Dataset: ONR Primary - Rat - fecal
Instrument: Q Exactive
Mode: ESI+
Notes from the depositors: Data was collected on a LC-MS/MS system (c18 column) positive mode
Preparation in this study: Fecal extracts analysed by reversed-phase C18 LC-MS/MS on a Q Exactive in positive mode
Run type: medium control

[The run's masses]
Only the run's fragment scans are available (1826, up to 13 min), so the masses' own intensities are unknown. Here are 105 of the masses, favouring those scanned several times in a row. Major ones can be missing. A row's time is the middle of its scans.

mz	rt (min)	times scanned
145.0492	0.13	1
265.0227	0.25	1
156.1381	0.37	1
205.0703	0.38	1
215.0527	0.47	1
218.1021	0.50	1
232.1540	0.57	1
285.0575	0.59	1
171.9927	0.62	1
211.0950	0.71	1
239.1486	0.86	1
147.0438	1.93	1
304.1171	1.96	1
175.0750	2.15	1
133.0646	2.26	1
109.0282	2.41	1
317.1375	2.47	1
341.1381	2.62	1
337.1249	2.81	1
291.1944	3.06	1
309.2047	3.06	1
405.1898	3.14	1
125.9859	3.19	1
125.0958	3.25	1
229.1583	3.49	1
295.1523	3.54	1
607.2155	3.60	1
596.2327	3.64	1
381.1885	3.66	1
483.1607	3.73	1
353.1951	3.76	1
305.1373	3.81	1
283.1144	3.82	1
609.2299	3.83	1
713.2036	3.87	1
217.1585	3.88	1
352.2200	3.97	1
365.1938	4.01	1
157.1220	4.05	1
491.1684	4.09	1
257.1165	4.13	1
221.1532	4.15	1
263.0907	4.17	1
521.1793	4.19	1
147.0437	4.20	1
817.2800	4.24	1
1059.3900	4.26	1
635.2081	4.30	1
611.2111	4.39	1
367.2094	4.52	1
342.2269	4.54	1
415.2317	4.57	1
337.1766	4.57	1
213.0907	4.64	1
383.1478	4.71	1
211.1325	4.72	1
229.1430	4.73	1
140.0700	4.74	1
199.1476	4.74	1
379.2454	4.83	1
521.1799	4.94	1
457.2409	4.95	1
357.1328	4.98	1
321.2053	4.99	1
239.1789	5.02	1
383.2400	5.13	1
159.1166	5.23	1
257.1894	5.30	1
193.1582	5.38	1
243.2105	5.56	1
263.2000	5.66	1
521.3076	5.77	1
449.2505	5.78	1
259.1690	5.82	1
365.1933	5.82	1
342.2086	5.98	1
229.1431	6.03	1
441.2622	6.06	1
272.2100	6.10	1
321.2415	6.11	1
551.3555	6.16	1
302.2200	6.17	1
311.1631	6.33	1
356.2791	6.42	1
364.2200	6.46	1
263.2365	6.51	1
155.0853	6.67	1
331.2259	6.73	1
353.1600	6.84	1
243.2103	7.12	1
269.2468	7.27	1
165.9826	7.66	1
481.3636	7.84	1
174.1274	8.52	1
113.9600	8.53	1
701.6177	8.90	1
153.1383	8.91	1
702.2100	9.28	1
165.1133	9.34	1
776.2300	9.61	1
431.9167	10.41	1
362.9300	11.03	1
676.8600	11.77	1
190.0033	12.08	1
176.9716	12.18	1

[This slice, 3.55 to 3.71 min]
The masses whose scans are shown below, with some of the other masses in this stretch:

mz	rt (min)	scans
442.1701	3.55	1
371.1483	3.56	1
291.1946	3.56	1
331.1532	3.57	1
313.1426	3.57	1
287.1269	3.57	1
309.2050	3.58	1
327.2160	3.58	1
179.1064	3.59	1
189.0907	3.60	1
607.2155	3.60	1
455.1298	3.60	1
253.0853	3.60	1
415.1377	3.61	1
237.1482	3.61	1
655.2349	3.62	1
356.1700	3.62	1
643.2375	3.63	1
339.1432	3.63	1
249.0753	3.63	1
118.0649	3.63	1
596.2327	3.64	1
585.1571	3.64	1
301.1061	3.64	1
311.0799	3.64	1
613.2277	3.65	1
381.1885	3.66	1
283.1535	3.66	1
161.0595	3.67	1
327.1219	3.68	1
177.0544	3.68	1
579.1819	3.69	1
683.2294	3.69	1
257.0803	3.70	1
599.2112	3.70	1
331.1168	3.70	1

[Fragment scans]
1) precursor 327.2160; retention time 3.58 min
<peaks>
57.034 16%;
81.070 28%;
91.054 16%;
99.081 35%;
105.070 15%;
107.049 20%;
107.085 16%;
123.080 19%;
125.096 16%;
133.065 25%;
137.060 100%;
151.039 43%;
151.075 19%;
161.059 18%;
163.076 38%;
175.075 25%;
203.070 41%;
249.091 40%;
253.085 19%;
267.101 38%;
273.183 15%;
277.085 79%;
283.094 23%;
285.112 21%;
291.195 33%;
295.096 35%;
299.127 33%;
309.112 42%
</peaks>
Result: Tentative composition C18H31O5+. Confidence 0.78.
Annotated peaks:
m/z 57.034 C3H5O+
m/z 81.070 C6H9+
m/z 91.054 C7H7+
m/z 99.081 C6H11O+
m/z 105.070 C8H9+
m/z 107.049 C7H7O+
m/z 107.085 C8H11+
m/z 123.080 C8H11O+
m/z 125.096 C8H13O+
m/z 133.065 C9H9O+
m/z 137.060 C8H9O2+
m/z 151.039 C8H7O3+
m/z 151.075 C9H11O2+
m/z 161.059 C10H9O2+
m/z 163.076 C10H11O2+
m/z 175.075 C11H11O2+
m/z 291.195 C18H27O3+
Structure candidates, most likely first:
Antibiotic A 121, C=CC(C)(C)C1(C)OC=CC1(C)CC(=O)C(O)C(OC)C(C)O as [M+H]+ 21%
9-epi-9-E1t-PhytoP, CCC1C(O)CC(=O)C1C=CC(O)CCCCCCCC(=O)O as [M+H]+ 5%
delta14-10-PhytoF, CCC(O)C=CC1OC(C(O)CCCCCCCC(=O)O)CC1O as [M+H-H2O]+ 5%
CCCCCC1C(O)CC(=O)C1C=CC(O)CCCCC(=O)O as [M+H]+ 3%
something else 66%

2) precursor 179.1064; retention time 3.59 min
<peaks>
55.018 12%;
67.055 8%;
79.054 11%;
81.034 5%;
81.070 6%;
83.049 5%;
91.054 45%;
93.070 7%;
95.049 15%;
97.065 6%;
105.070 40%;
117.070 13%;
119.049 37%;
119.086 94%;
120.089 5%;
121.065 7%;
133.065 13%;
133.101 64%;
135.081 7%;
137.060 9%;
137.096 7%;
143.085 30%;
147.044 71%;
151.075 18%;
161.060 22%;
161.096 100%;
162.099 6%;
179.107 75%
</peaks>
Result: C11H15O2+; most likely C11H14O2 as [M+H]+. No structure assigned. Confidence 0.73.
Annotated peaks:
m/z 55.018 C3H3O+
m/z 67.055 C5H7+
m/z 79.054 C6H7+
m/z 81.034 C5H5O+
m/z 81.070 C6H9+
m/z 83.049 C5H7O+
m/z 91.054 C7H7+
m/z 93.070 C7H9+
m/z 95.049 C6H7O+
m/z 97.065 C6H9O+
m/z 105.070 C8H9+
m/z 117.070 C9H9+
m/z 119.049 C8H7O+
m/z 119.086 C9H11+
m/z 121.065 C8H9O+
m/z 133.065 C9H9O+
m/z 133.101 C10H13+
m/z 135.081 C9H11O+
m/z 137.060 C8H9O2+
m/z 137.096 C9H13O+
m/z 143.085 C11H11+
m/z 151.075 C9H11O2+
m/z 161.096 C11H13O+
m/z 179.107 C11H15O2+ precursor
Structure candidates, most likely first:
Loliolide, CC1(C)CC(O)CC2(C)OC(=O)C=C12 as [M+H-H2O]+ 19%
4a,7-dimethyl-6,8a-dihydro-5H-chromen-2-one, CC1=CC2OC(=O)C=CC2(C)CC1 as [M+H]+ 4%
something else 77%

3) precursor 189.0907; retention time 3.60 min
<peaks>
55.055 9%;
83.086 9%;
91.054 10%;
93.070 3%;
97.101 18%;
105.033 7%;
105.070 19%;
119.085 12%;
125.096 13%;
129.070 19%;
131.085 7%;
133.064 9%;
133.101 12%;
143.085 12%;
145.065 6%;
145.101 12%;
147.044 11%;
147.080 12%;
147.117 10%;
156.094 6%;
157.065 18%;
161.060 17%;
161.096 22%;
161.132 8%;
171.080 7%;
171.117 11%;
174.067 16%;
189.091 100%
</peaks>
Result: The ion is C12H13O2+. Confidence 0.99.
Annotated peaks:
m/z 55.055 C4H7+
m/z 91.054 C7H7+
m/z 93.070 C7H9+
m/z 105.033 C7H5O+
m/z 105.070 C8H9+
m/z 119.085 C9H11+
m/z 129.070 C10H9+
m/z 131.085 C10H11+
m/z 133.064 C9H9O+
m/z 133.101 C10H13+
m/z 143.085 C11H11+
m/z 145.065 C10H9O+
m/z 145.101 C11H13+
m/z 147.044 C9H7O2+
m/z 147.080 C10H11O+
m/z 157.065 C11H9O+
m/z 161.060 C10H9O2+
m/z 161.096 C11H13O+
m/z 171.080 C12H11O+
m/z 174.067 C11H10O2+•
m/z 189.091 C12H13O2+ precursor

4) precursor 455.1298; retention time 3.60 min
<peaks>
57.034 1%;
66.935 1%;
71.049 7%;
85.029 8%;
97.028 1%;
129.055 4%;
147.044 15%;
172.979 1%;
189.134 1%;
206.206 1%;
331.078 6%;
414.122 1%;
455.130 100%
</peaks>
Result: C22H24NaO9+; most likely C22H24O9 as [M+Na]+. No structure assigned. Confidence 0.97.
Annotated peaks:
m/z 57.034 C3H5O+
m/z 71.049 C4H7O+
m/z 85.029 C4H5O2+
m/z 97.028 C5H5O2+
m/z 129.055 C6H9O3+
m/z 147.044 C9H7O2+
m/z 331.078 C15H16NaO7+
m/z 455.130 C22H24NaO9+ precursor

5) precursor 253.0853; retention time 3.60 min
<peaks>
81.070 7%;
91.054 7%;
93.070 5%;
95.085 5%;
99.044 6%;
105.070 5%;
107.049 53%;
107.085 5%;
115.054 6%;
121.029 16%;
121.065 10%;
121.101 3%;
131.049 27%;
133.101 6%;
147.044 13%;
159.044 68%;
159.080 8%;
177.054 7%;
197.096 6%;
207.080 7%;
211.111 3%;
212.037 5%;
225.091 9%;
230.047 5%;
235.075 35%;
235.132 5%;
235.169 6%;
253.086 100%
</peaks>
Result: The ion is C16H13O3+. Confidence 1.00.
Annotated peaks:
m/z 91.054 C7H7+
m/z 99.044 C5H7O2+
m/z 105.070 C8H9+
m/z 107.049 C7H7O+
m/z 115.054 C9H7+
m/z 121.029 C7H5O2+
m/z 121.065 C8H9O+
m/z 131.049 C9H7O+
m/z 147.044 C9H7O2+
m/z 159.044 C10H7O2+
m/z 177.054 C10H9O3+
m/z 197.096 C14H13O+
m/z 207.080 C15H11O+
m/z 225.091 C15H13O2+
m/z 235.075 C16H11O2+
m/z 253.086 C16H13O3+ precursor

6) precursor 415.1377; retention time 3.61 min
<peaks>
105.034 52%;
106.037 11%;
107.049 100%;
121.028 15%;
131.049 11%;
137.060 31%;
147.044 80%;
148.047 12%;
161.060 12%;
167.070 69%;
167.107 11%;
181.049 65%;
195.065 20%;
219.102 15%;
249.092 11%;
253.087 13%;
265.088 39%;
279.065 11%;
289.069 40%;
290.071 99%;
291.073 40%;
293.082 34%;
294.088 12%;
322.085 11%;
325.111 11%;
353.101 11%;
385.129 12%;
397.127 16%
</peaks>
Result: Tentative composition C22H23O8+. A better scan would help confirm this. Confidence 0.89.
Annotated peaks:
m/z 105.034 C7H5O+
m/z 107.049 C7H7O+
m/z 121.028 C7H5O2+
m/z 131.049 C9H7O+
m/z 137.060 C8H9O2+
m/z 147.044 C9H7O2+
m/z 161.060 C10H9O2+
m/z 167.070 C9H11O3+
m/z 167.107 C10H15O2+
m/z 181.049 C9H9O4+
m/z 195.065 C10H11O4+
m/z 219.102 C13H15O3+
m/z 249.092 C17H13O2+
m/z 279.065 C17H11O4+
m/z 353.101 C20H17O6+
m/z 397.127 C22H21O7+
Structure candidates, most likely first:
COc1cc(C=C(C=O)C(C=O)=Cc2cc(OC)c(O)c(OC)c2)cc(OC)c1O as [M+H]+ 15%
C=C(C(=O)c1cc(OC)c(O)c(OC)c1)C(CO)C(=O)c1cc(OC)c(O)c(OC)c1 as [M+H-H2O]+ 6%
COc1cc(C2OC(=O)C3C(c4cc(OC)c(O)c(OC)c4)OCC23)cc(OC)c1O as [M+H-H2O]+ (in silico) 3%
something else 76%

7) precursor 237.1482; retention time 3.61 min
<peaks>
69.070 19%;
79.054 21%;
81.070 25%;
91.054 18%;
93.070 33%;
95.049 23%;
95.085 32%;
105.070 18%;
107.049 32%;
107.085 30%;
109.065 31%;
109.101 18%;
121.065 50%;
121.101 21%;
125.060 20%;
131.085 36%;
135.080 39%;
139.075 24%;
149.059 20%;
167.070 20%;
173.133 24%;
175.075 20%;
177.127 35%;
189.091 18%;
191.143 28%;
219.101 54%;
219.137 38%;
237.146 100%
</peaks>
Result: Neutral losses: H2O to 219.137, CH2O2 to 191.143, C2H4O2 to 177.127, CH2O2 + H2O to 173.133. Low-mass fragments fit 173.133 C13H17+, 135.080 C9H11O+, 131.085 C10H11+, 125.060 C7H9O2+, 121.101 C9H13+, 121.065 C8H9O+, 109.101 C8H13+, 109.065 C7H9O+, 107.085 C8H11+, 107.049 C7H7O+, 105.070 C8H9+, 95.085 C7H11+, 95.049 C6H7O+, 93.070 C7H9+, 91.054 C7H7+, 81.070 C6H9+, 79.054 C6H7+, 69.070 C5H9+. Commonly read as 91.054 (benzyl or tropylium), though other structures fit.

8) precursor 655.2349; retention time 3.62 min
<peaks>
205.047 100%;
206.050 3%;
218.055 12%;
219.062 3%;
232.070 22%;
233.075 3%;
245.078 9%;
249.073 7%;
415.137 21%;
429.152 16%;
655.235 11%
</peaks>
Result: C32H40NaO13+; most likely C32H40O13 as [M+Na]+. No structure assigned. Confidence 0.98.
Annotated peaks:
m/z 205.047 C9H10NaO4+
m/z 218.055 C10H11NaO4+•
m/z 232.070 C11H13NaO4+•
m/z 245.078 C12H14NaO4+
m/z 249.073 C11H14NaO5+
m/z 415.137 C20H24NaO8+
m/z 429.152 C21H26NaO8+
m/z 655.235 C32H40NaO13+ precursor
Structure candidates for C32H40O13 [M+Na]+, most likely first:
COc1cc(C(O)C(CO)Oc2c(OC)cc(C(O)C(CO)Oc3c(OC)cc(C=CCO)cc3OC)cc2OC)ccc1O (in silico) 8%
COc1cc(C(O)C(CO)Oc2c(OC)cc(C=CCO)cc2OC)ccc1OC(CO)C(O)c1cc(OC)c(O)c(OC)c1 (in silico) 3%
something else 89%

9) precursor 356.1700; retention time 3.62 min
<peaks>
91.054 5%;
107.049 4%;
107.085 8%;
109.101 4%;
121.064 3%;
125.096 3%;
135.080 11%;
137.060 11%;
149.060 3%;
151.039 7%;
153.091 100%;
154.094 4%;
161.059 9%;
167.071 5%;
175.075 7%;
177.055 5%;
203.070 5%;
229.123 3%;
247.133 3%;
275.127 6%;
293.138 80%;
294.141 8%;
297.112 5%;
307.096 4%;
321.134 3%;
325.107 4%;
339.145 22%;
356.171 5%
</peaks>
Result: C17H26NO7+; most likely C17H22O7 as [M+NH4]+. No structure assigned. Confidence 0.96.
Annotated peaks:
m/z 91.054 C7H7+
m/z 107.085 C8H11+
m/z 135.080 C9H11O+
m/z 137.060 C8H9O2+
m/z 151.039 C8H7O3+
m/z 153.091 C9H13O2+
m/z 161.059 C10H9O2+
m/z 167.071 C9H11O3+
m/z 175.075 C11H11O2+
m/z 177.055 C10H9O3+
m/z 275.127 C16H19O4+
m/z 293.138 C16H21O5+
m/z 356.171 C17H26NO7+ precursor

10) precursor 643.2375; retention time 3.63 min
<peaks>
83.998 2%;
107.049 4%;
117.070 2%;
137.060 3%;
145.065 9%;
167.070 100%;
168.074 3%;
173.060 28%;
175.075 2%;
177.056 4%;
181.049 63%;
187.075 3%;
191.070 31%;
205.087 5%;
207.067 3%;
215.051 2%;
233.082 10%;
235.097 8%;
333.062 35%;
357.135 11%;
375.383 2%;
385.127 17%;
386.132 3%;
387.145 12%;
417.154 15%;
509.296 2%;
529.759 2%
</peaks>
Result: The ion is C33H39O13+. Confidence 1.00. Class: Furanoid lignans.
Annotated peaks:
m/z 145.065 C10H9O+
m/z 167.070 C9H11O3+
m/z 173.060 C11H9O2+
m/z 181.049 C9H9O4+
m/z 191.070 C11H11O3+
m/z 385.127 C21H21O7+
m/z 417.154 C22H25O8+

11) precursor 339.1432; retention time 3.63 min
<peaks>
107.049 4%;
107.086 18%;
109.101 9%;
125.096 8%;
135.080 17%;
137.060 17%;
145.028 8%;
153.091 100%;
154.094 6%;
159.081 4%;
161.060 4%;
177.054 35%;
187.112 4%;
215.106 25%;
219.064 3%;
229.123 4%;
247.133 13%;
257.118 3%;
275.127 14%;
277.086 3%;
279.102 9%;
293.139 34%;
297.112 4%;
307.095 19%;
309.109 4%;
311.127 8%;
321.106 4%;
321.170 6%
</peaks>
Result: Elutes with scan 9, and together they fit one molecule, C17H22O7, as [M+NH4]+ there and [M+H]+ here. The ion is then C17H23O7+.
Annotated peaks:
m/z 107.049 C7H7O+
m/z 107.086 C8H11+
m/z 109.101 C8H13+
m/z 125.096 C8H13O+
m/z 135.080 C9H11O+
m/z 137.060 C8H9O2+
m/z 145.028 C9H5O2+
m/z 153.091 C9H13O2+
m/z 161.060 C10H9O2+
m/z 177.054 C10H9O3+
m/z 187.112 C13H15O+
m/z 215.106 C14H15O2+
m/z 247.133 C15H19O3+
m/z 275.127 C16H19O4+
m/z 293.139 C16H21O5+

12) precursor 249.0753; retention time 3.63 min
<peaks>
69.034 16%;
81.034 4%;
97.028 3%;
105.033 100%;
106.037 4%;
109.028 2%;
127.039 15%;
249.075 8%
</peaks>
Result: The ion is C13H13O5+. Confidence 1.00.
Annotated peaks:
m/z 69.034 C4H5O+
m/z 105.033 C7H5O+
m/z 127.039 C6H7O3+
m/z 249.075 C13H13O5+ precursor
Structure candidates, most likely first:
O=C(OC1C2OCC(O2)C2OC21)c1ccccc1 as [M+H]+ 8%
O=C(OC1COC2C(=O)COC12)c1ccccc1 as [M+H]+ 8%
O=C(OC1C(O)C2COC(O2)C1O)c1ccccc1 as [M+H-H2O]+ 5%
O=C(OC1C2COC(O2)C2OC12)c1ccccc1 as [M+H]+ (in silico) 3%
something else 76%

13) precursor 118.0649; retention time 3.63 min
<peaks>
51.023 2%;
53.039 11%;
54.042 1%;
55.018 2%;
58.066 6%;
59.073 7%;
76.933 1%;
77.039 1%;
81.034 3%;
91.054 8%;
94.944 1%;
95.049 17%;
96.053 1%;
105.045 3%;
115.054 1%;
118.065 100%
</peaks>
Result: The ion is C8H8N+.

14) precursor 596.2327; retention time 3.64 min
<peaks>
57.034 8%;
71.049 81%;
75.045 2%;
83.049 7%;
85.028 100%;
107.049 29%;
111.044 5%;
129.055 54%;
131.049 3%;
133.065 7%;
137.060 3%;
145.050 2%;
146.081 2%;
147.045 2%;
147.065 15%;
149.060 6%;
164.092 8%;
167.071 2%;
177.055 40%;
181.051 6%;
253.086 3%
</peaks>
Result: C28H38NO13+; most likely C28H34O13 as [M+NH4]+. No structure assigned. Confidence 0.98.
Annotated peaks:
m/z 57.034 C3H5O+
m/z 71.049 C4H7O+
m/z 83.049 C5H7O+
m/z 85.028 C4H5O2+
m/z 107.049 C7H7O+
m/z 111.044 C6H7O2+
m/z 129.055 C6H9O3+
m/z 133.065 C9H9O+
m/z 147.065 C6H11O4+
m/z 149.060 C9H9O2+
m/z 164.092 C6H14NO4+
m/z 177.055 C10H9O3+
Structure candidates for C28H34O13 [M+NH4]+, most likely first:
COc1ccc(C2=COc3ccc(OC4OC(COC5OC(C)C(O)C(O)C5O)C(O)C(O)C4O)cc3C2O)cc1 8%
CC1OC(OCC2OC(Oc3ccc(COC(=O)C=Cc4ccc(O)cc4)cc3)C(O)C(O)C2O)C(O)C(O)C1O (in silico) 3%
something else 89%

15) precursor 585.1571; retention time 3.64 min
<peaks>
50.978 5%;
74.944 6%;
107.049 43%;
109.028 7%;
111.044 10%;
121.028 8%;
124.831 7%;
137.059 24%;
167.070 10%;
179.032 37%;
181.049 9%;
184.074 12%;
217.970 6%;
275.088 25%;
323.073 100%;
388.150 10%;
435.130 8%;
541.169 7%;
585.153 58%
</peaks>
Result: Low-mass fragments fit 167.070 C9H11O3+, 111.044 C6H7O2+, 109.028 C6H5O2+, 107.049 C7H7O+.

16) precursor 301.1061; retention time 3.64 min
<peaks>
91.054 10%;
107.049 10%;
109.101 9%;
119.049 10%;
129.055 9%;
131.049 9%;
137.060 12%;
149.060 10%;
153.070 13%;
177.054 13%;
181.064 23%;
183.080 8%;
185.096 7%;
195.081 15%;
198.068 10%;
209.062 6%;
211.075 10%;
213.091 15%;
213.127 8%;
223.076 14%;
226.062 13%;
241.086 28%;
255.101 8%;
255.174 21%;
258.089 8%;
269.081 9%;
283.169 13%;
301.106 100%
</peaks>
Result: C17H17O5+; most likely C17H16O5 as [M+H]+. No structure assigned. Confidence 0.89.
Annotated peaks:
m/z 91.054 C7H7+
m/z 107.049 C7H7O+
m/z 119.049 C8H7O+
m/z 129.055 C6H9O3+
m/z 131.049 C9H7O+
m/z 137.060 C8H9O2+
m/z 149.060 C9H9O2+
m/z 153.070 C12H9+
m/z 177.054 C10H9O3+
m/z 181.064 C13H9O+
m/z 183.080 C13H11O+
m/z 185.096 C13H13O+
m/z 195.081 C14H11O+
m/z 198.068 C13H10O2+•
m/z 211.075 C14H11O2+
m/z 213.091 C14H13O2+
m/z 213.127 C15H17O+
m/z 223.076 C15H11O2+
m/z 226.062 C14H10O3+•
m/z 241.086 C15H13O3+
m/z 255.101 C16H15O3+
m/z 258.089 C15H14O4+•
m/z 269.081 C16H13O4+
m/z 301.106 C17H17O5+ precursor

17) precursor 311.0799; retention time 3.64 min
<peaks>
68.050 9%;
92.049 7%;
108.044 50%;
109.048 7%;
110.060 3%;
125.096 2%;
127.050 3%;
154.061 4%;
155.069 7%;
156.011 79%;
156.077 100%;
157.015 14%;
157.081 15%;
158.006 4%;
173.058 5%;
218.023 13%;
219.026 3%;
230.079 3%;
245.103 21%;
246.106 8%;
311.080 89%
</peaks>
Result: [M+H]+ of C12H14N4O4S, probably Sulfadimethoxine, COc1cc(NS(=O)(=O)c2ccc(N)cc2)nc(OC)n1. Confidence 0.79. Class: Benzene and substituted derivatives.
Annotated peaks:
m/z 68.050 C4H6N+
m/z 92.049 C6H6N+ from *c1ccc(N)cc1
m/z 108.044 C6H6NO+
m/z 154.061 C6H8N3O2+ from *Nc1cc(OC)nc(OC)n1
m/z 156.011 C6H6NO2S+ from *S(=O)(=O)c1ccc(N)cc1
m/z 156.077 C6H10N3O2+ from *Nc1cc(OC)nc(OC)n1
m/z 218.023 C6H8N3O4S+ from *S(=O)(=O)Nc1cc(OC)nc(OC)n1
m/z 245.103 C12H13N4O2+
m/z 311.080 C12H15N4O4S+ precursor
Structure candidates for C12H14N4O4S [M+H]+, most likely first:
Sulfadimethoxine, COc1cc(NS(=O)(=O)c2ccc(N)cc2)nc(OC)n1 79%
sulphamoprine, COc1cc(OC)nc(NS(=O)(=O)c2ccc(N)cc2)n1 9%
Sulfadoxine, COc1ncnc(NS(=O)(=O)c2ccc(N)cc2)c1OC 5%
something else 7%

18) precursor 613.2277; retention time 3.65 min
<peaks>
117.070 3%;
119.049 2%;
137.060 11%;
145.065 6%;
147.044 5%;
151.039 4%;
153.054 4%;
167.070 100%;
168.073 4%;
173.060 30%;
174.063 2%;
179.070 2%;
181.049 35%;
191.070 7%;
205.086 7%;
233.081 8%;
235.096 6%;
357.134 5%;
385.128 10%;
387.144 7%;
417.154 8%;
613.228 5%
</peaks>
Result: Tentative composition C32H37O12+. Confidence 0.82. Class: Furanoid lignans.
Annotated peaks:
m/z 137.060 C8H9O2+
m/z 145.065 C10H9O+
m/z 147.044 C9H7O2+
m/z 167.070 C9H11O3+
m/z 173.060 C11H9O2+
m/z 181.049 C9H9O4+
m/z 191.070 C11H11O3+
m/z 205.086 C12H13O3+
m/z 233.081 C13H13O4+
m/z 235.096 C13H15O4+
m/z 357.134 C20H21O6+
m/z 385.128 C21H21O7+
m/z 387.144 C21H23O7+
m/z 417.154 C22H25O8+
m/z 613.228 C32H37O12+ precursor

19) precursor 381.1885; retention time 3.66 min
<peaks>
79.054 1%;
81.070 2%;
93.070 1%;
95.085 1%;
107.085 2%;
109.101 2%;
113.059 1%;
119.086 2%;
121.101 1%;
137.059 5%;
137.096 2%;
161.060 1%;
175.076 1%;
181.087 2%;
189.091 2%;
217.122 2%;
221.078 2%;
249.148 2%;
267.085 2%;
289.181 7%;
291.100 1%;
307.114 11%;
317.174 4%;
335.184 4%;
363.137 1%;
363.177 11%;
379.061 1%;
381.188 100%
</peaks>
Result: Neutral losses: CH2O2 to 335.184, CH2O2 + H2O to 317.174, C5H8O4 to 249.148. Low-mass fragments fit 137.096 C9H13O+, 121.101 C9H13+, 119.086 C9H11+, 113.059 C6H9O2+, 109.101 C8H13+, 107.085 C8H11+, 95.085 C7H11+, 93.070 C7H9+, 81.070 C6H9+, 79.054 C6H7+. Tentative formulas, best first: C18H30NaO7+ 0.08.

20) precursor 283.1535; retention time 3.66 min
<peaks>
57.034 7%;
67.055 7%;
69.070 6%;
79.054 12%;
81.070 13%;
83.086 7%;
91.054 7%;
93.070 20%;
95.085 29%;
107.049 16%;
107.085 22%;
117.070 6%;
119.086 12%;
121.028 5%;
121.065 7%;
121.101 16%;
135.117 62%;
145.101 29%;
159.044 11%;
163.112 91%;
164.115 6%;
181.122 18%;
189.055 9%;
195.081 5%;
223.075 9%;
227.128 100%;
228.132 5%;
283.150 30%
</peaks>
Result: C15H23O5+; most likely C15H22O5 as [M+H]+. No structure assigned. Confidence 0.80.
Annotated peaks:
m/z 57.034 C3H5O+
m/z 67.055 C5H7+
m/z 69.070 C5H9+
m/z 79.054 C6H7+
m/z 81.070 C6H9+
m/z 83.086 C6H11+
m/z 91.054 C7H7+
m/z 93.070 C7H9+
m/z 95.085 C7H11+
m/z 107.049 C7H7O+
m/z 107.085 C8H11+
m/z 117.070 C9H9+
m/z 119.086 C9H11+
m/z 121.028 C7H5O2+
m/z 121.065 C8H9O+
m/z 121.101 C9H13+
m/z 135.117 C10H15+
m/z 145.101 C11H13+
m/z 163.112 C11H15O+
m/z 181.122 C11H17O2+
m/z 195.081 C14H11O+
m/z 227.128 C12H19O4+

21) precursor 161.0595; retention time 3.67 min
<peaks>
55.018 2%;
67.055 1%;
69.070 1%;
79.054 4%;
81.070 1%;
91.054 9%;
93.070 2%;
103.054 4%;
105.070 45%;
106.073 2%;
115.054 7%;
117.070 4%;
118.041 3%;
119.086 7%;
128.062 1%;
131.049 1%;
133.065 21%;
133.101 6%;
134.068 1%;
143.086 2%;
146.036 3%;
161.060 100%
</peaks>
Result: The ion is C10H9O2+. Confidence 1.00.
Annotated peaks:
m/z 79.054 C6H7+
m/z 91.054 C7H7+
m/z 103.054 C8H7+
m/z 105.070 C8H9+
m/z 115.054 C9H7+
m/z 117.070 C9H9+
m/z 133.065 C9H9O+
m/z 161.060 C10H9O2+ precursor

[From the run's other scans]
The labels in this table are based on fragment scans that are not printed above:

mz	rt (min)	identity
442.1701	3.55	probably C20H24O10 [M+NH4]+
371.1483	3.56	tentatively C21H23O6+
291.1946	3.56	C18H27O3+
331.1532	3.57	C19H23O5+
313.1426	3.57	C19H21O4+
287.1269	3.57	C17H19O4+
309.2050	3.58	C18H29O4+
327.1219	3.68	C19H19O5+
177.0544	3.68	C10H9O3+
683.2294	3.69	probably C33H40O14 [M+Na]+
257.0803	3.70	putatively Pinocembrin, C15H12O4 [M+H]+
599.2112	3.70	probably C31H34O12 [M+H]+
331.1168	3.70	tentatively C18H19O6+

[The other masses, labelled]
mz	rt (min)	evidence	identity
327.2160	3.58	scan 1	tentatively C18H31O5+
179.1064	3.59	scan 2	probably C11H14O2 [M+H]+
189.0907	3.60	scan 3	C12H13O2+
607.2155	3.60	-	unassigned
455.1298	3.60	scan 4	probably C22H24O9 [M+Na]+
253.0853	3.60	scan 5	C16H13O3+
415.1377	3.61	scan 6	tentatively C22H23O8+
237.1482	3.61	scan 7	unassigned
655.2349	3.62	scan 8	probably C32H40O13 [M+Na]+
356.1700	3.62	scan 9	probably C17H22O7 [M+NH4]+
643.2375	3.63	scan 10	C33H39O13+
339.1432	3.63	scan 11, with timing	probably [M+H]+ of the molecule that gives 356.1700 (C17H22O7)
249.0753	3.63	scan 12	C13H13O5+
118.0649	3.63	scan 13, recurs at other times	probably C8H8N+ (perhaps background, or a peak's tail)
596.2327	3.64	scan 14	probably C28H34O13 [M+NH4]+
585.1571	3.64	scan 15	unassigned
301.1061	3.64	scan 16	probably C17H16O5 [M+H]+
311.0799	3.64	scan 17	likely Sulfadimethoxine, C12H14N4O4S [M+H]+, often an added standard
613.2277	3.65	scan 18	tentatively C32H37O12+
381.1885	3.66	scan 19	unassigned
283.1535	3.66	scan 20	probably C15H22O5 [M+H]+
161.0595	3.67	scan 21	C10H9O2+
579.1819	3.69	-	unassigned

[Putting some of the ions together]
- At 3.62 min, 2 masses probably come from one molecule, C17H22O7: 356.1700 [M+NH4]+ and 339.1432 [M+H]+.